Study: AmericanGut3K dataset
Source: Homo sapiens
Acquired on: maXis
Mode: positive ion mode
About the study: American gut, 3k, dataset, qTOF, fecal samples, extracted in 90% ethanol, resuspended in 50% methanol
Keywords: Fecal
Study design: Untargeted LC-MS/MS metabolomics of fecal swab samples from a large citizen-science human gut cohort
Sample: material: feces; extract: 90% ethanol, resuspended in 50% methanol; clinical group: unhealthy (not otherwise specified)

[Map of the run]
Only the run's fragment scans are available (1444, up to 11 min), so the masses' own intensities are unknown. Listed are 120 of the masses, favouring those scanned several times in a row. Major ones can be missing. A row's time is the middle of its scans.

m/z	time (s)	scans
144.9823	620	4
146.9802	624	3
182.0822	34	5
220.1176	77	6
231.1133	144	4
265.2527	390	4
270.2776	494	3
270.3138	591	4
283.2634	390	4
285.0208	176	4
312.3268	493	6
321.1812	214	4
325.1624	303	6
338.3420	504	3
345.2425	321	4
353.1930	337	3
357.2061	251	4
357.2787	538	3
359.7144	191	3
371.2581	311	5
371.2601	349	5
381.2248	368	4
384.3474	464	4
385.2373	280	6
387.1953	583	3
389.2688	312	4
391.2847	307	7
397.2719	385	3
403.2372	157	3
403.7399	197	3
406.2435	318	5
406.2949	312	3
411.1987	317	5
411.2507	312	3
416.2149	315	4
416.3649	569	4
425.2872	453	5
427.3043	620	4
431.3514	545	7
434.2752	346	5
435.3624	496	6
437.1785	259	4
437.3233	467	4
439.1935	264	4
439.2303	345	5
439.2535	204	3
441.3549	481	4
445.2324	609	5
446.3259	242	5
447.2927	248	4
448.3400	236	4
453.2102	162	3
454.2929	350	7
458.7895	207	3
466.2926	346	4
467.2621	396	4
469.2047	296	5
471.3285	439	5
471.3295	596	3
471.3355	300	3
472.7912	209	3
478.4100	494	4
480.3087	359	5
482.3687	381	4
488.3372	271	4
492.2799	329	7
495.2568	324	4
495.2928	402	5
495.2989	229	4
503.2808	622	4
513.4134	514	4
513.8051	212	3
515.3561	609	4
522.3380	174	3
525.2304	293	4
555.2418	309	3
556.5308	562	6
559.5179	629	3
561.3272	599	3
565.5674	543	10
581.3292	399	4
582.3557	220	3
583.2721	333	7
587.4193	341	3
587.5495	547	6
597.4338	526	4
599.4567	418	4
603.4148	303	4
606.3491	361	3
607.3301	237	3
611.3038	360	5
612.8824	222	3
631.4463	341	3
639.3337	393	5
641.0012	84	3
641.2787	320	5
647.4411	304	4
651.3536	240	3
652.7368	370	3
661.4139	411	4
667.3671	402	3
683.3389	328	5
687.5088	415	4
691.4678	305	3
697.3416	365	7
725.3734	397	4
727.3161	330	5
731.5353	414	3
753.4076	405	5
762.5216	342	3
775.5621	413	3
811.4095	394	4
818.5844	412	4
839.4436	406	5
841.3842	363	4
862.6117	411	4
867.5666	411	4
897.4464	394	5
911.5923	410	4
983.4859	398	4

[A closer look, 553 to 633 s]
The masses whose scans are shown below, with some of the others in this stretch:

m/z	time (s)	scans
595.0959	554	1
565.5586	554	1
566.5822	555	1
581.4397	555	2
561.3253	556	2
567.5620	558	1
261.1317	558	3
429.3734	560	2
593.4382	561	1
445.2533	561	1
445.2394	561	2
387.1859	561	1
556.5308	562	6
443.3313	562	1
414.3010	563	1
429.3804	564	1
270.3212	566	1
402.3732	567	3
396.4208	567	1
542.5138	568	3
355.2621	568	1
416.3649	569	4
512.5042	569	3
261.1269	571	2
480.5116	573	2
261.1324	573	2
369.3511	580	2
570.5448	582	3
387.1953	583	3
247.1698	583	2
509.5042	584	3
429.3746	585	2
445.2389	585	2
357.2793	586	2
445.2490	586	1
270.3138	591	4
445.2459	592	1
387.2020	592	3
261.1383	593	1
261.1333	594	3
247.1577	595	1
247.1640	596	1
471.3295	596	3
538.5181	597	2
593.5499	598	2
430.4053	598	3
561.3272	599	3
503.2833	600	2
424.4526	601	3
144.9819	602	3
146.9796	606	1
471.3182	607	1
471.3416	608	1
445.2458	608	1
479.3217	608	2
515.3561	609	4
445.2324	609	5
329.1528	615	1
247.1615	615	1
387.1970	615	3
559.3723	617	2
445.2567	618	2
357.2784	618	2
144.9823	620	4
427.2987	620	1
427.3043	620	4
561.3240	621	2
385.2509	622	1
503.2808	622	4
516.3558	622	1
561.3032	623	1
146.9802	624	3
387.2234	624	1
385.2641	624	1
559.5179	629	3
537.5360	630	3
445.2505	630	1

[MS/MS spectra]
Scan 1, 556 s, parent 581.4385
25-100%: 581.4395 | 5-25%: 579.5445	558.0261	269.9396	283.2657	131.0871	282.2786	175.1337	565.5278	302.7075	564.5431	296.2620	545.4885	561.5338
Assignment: Ion formula probably C32H62NaO7+. This scan alone may not settle the call.

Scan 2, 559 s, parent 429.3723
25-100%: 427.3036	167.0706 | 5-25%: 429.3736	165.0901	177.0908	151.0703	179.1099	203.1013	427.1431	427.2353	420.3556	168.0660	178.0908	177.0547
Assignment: Ion formula C29H49O2+; adduct and structure open. This scan alone may not settle the call. Much of the strong signal is not assigned to this ion.

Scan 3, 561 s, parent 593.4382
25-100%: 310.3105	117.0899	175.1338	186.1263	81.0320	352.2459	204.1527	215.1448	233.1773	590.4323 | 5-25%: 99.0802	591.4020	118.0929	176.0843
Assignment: Ion formula probably C30H61N2O9+. This scan alone may not settle the call.

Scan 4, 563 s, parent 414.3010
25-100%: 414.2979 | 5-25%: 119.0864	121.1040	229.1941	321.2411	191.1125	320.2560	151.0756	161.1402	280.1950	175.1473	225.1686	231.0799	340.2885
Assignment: Ion formula probably C26H40NO3+. This scan alone may not settle the call.

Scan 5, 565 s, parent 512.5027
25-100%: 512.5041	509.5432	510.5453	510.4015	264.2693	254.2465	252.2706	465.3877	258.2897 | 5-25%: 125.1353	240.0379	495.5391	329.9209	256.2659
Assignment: Ion formula probably C32H66NO3+. Much of the strong signal is not assigned to this ion.

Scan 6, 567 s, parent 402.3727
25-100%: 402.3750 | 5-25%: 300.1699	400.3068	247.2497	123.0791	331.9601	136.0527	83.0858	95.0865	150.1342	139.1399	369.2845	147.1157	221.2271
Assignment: Ion formula probably C27H48NO+. This scan alone may not settle the call.

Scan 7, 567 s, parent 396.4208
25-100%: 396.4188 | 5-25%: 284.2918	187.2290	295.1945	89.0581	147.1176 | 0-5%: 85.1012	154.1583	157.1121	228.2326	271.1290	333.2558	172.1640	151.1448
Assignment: Ion formula probably C26H54NO+. This scan alone may not settle the call.

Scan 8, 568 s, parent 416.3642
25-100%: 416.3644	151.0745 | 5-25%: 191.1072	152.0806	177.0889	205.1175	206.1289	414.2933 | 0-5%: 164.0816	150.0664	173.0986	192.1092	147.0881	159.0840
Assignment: Candidate ion formulas, none certain: C26H46N3O+, score 0.11.

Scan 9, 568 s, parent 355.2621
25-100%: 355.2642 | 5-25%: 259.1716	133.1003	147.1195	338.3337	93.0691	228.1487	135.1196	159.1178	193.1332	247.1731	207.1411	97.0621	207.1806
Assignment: Ion formula C24H35O2+; adduct and structure open. This scan alone may not settle the call.

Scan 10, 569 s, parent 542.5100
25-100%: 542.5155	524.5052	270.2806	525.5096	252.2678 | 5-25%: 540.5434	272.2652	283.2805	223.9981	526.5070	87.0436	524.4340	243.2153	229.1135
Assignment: Ion formula probably C33H68NO4+. This scan alone may not settle the call.

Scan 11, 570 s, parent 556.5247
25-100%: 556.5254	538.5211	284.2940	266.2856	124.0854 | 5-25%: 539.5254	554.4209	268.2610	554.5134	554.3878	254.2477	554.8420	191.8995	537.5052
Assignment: Not annotated.

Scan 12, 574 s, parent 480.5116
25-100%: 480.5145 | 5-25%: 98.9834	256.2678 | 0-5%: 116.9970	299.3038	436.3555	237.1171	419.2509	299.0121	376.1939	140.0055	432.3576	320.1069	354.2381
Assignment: Ion formula probably C32H66NO+. This scan alone may not settle the call.

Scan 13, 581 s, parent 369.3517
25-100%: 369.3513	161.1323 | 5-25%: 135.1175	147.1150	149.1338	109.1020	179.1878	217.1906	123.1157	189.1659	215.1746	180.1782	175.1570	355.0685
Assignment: Tentatively Cholesterol, CC(C)CCCC(C)C1CCC2C3CC=C4CC(O)CCC4(C)C3CCC12C or a related isomer (C27H46O, [M+H-H2O]+).

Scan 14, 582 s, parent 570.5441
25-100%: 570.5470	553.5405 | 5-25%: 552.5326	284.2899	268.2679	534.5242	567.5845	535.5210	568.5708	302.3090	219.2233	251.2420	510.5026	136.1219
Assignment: A weak lead: Cer 35:0;O3, C35H71NO4, [M+H]+.

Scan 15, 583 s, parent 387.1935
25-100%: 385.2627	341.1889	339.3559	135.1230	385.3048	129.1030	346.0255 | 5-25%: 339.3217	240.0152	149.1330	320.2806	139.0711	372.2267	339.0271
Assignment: Losses from the precursor: CH2O2 to 341.1889. Fragments with one fitting formula: 149.1330 C11H17+, 129.1030 C6H13N2O+.

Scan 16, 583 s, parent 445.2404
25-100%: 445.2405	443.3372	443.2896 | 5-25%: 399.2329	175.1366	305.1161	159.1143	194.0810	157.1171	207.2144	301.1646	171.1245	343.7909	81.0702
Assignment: Ion formula probably C27H30FN4O+. This scan alone may not settle the call.

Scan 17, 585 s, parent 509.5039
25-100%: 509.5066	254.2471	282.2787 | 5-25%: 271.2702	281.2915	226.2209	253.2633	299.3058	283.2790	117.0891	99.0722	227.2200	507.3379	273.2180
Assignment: C32H65N2O2+; most likely C32H64N2O2 as [M+H]+. No structure assigned.
Annotated peaks: 509.5066 C32H65N2O2+ precursor | 299.3058 C18H39N2O+ | 282.2787 C18H36NO+ | 254.2471 C16H32NO+ | 253.2633 C16H33N2+

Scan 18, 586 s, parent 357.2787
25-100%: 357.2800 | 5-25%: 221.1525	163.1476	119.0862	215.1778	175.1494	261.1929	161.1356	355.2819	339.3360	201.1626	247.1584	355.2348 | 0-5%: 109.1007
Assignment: Ion formula C24H37O2+; adduct and structure open.

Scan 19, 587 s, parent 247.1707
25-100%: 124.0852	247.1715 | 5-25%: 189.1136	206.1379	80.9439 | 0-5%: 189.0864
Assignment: Ion formula probably C16H23O2+. This scan alone may not settle the call. Much of the strong signal is not assigned to this ion.

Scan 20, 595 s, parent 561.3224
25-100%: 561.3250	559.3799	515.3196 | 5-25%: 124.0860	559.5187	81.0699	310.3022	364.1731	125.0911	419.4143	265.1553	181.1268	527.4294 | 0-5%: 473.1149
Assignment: Fragments with one fitting formula: 124.0860 C6H10N3+, 81.0699 C6H9+.

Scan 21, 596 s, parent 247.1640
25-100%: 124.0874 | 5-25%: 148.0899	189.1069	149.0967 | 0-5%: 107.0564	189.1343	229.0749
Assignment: Possibly a dimer of the ion at 124.0874. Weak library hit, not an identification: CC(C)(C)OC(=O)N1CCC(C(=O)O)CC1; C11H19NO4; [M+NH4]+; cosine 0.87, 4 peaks. Candidate ion formulas, none certain: C11H23N2O4+, score 0.16.

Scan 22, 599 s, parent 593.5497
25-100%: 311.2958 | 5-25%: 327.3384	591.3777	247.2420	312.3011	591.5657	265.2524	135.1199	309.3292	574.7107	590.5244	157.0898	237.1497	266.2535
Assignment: Ion formula probably C38H73O4+. Class: Fatty Acyls.
Annotated peaks: 311.2958 C20H39O2+ | 265.2524 C18H33O+ | 247.2420 C18H31+

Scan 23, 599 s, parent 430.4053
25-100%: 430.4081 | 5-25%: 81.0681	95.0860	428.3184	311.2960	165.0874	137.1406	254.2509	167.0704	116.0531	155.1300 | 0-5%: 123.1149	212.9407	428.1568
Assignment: Fragments with one fitting formula: 95.0860 C7H11+.

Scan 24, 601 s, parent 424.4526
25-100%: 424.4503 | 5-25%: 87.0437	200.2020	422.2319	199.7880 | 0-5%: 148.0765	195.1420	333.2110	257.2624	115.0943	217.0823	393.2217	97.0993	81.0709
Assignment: Ion formula probably C28H58NO+. This scan alone may not settle the call.

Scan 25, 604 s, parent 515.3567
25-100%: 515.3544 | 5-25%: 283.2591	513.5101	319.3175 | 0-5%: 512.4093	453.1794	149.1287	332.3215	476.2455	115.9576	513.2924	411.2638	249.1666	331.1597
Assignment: Ion formula probably C28H51O8+. This scan alone may not settle the call.

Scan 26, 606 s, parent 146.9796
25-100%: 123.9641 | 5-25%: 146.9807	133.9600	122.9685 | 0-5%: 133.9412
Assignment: Reads as inorganic or metal-containing ion.

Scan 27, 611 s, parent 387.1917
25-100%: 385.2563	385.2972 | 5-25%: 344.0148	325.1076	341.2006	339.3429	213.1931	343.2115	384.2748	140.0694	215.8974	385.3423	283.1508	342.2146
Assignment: Ion formula probably C21H27N2O5+. This scan alone may not settle the call.

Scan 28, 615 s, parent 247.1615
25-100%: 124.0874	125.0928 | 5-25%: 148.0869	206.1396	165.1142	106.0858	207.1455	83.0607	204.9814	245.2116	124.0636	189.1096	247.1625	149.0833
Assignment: Fragments with one fitting formula: 106.0858 C4H12NO2+.

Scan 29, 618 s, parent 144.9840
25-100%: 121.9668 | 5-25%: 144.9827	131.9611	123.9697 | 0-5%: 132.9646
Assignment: Ion formula probably C5H2N2NaS+. This scan alone may not settle the call. Much of the strong signal is not assigned to this ion.

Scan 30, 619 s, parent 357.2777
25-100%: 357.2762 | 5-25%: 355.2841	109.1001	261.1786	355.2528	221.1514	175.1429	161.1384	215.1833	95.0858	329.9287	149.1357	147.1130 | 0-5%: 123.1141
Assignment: Ion formula C24H37O2+; adduct and structure open. This scan alone may not settle the call.

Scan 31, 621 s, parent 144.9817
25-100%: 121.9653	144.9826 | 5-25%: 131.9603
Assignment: Ion formula probably C2H7ClO3P+. Much of the strong signal is not assigned to this ion.

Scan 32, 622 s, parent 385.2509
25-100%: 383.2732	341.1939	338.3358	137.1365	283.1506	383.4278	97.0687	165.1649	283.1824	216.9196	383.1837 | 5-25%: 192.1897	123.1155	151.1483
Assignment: Ion formula probably C20H37N2O3S+. This scan alone may not settle the call. Much of the strong signal is not assigned to this ion.

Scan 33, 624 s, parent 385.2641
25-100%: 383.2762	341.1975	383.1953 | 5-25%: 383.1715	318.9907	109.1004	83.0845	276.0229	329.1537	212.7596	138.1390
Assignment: Fragments with one fitting formula: 109.1004 C8H13+, 83.0845 C6H11+.

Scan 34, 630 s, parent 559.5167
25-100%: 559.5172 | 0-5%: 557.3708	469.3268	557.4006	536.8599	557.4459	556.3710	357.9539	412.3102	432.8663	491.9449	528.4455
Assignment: Ion formula probably C34H68N2NaO2+. This ion alone may not settle the call.

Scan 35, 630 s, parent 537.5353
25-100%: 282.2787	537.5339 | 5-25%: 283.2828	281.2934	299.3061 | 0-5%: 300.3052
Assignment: Tentatively N-[2-(hexadecanoylamino)ethyl]hexadecanamide, CCCCCCCCCCCCCCCC(=O)NCCNC(=O)CCCCCCCCCCCCCCC or a related isomer (C34H68N2O2, [M+H]+). Class: Fatty Acyls.
Annotated peaks: 537.5339 C34H69N2O2+ precursor | 299.3061 C18H39N2O+ | 282.2787 C18H36NO+ | 281.2934 C18H37N2+

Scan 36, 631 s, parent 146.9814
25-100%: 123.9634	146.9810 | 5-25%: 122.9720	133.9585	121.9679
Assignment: Reads as inorganic or metal-containing ion.

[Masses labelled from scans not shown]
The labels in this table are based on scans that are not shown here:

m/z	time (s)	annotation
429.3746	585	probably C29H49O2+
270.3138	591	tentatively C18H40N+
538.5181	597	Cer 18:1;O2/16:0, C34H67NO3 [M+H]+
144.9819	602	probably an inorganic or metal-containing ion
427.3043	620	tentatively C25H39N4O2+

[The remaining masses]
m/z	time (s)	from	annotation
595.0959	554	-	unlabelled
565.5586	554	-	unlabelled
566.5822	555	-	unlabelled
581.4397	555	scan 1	tentatively C32H62NaO7+
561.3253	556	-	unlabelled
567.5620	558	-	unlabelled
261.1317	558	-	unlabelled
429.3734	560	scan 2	probably C29H49O2+ (the spectrum may be mixed)
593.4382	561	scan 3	tentatively C30H61N2O9+
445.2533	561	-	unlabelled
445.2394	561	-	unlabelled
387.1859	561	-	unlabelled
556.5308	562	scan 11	unlabelled
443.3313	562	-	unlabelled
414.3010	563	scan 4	tentatively C26H40NO3+
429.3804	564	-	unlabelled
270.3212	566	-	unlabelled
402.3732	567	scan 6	tentatively C27H48NO+
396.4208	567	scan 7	tentatively C26H54NO+
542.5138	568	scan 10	tentatively C33H68NO4+
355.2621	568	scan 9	probably C24H35O2+
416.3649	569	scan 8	unlabelled
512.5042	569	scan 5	tentatively C32H66NO3+ (the spectrum may be mixed)
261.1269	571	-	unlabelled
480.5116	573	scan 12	tentatively C32H66NO+
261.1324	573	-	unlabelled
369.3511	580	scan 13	tentatively Cholesterol or an isomer, C27H46O [M+H-H2O]+
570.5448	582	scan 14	tentatively Cer 35:0;O3, C35H71NO4 [M+H]+
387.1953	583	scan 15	unlabelled
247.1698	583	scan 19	tentatively C16H23O2+ (the spectrum may be mixed)
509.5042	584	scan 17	probably C32H64N2O2 [M+H]+
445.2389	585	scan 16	tentatively C27H30FN4O+
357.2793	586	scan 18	probably C24H37O2+
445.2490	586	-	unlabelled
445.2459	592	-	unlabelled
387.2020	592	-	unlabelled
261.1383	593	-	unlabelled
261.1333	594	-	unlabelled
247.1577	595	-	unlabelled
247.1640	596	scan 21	unlabelled
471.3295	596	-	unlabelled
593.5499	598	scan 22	tentatively C38H73O4+
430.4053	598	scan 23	unlabelled
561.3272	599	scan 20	unlabelled
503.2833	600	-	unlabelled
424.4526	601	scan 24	tentatively C28H58NO+
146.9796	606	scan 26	probably an inorganic or metal-containing ion
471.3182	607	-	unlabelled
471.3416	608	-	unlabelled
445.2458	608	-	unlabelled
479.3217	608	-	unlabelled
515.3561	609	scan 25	tentatively C28H51O8+
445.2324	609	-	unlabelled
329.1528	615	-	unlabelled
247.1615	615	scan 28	unlabelled
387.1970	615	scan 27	tentatively C21H27N2O5+
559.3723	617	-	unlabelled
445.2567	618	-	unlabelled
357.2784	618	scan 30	probably C24H37O2+
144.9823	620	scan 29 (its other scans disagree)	tentatively C5H2N2NaS+ (the spectrum may be mixed)
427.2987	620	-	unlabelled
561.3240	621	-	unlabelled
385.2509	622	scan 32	tentatively C20H37N2O3S+ (the spectrum may be mixed)
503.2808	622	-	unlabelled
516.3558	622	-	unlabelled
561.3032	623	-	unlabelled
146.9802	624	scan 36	probably an inorganic or metal-containing ion
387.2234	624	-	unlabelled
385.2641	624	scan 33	unlabelled
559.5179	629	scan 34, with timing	probably [M+Na]+ of the molecule that gives 537.5360 (tentatively N-[2-(hexadecanoylamino)ethyl]hexadecanamide or an isomer), usually a lab contaminant
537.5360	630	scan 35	tentatively N-[2-(hexadecanoylamino)ethyl]hexadecanamide or an isomer, C34H68N2O2 [M+H]+, usually a lab contaminant
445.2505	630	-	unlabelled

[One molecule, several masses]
- At 630 s, 2 masses probably come from one molecule, tentatively N-[2-(hexadecanoylamino)ethyl]hexadecanamide or an isomer (C34H68N2O2), usually a lab contaminant: 537.5360 [M+H]+ and 559.5179 [M+Na]+.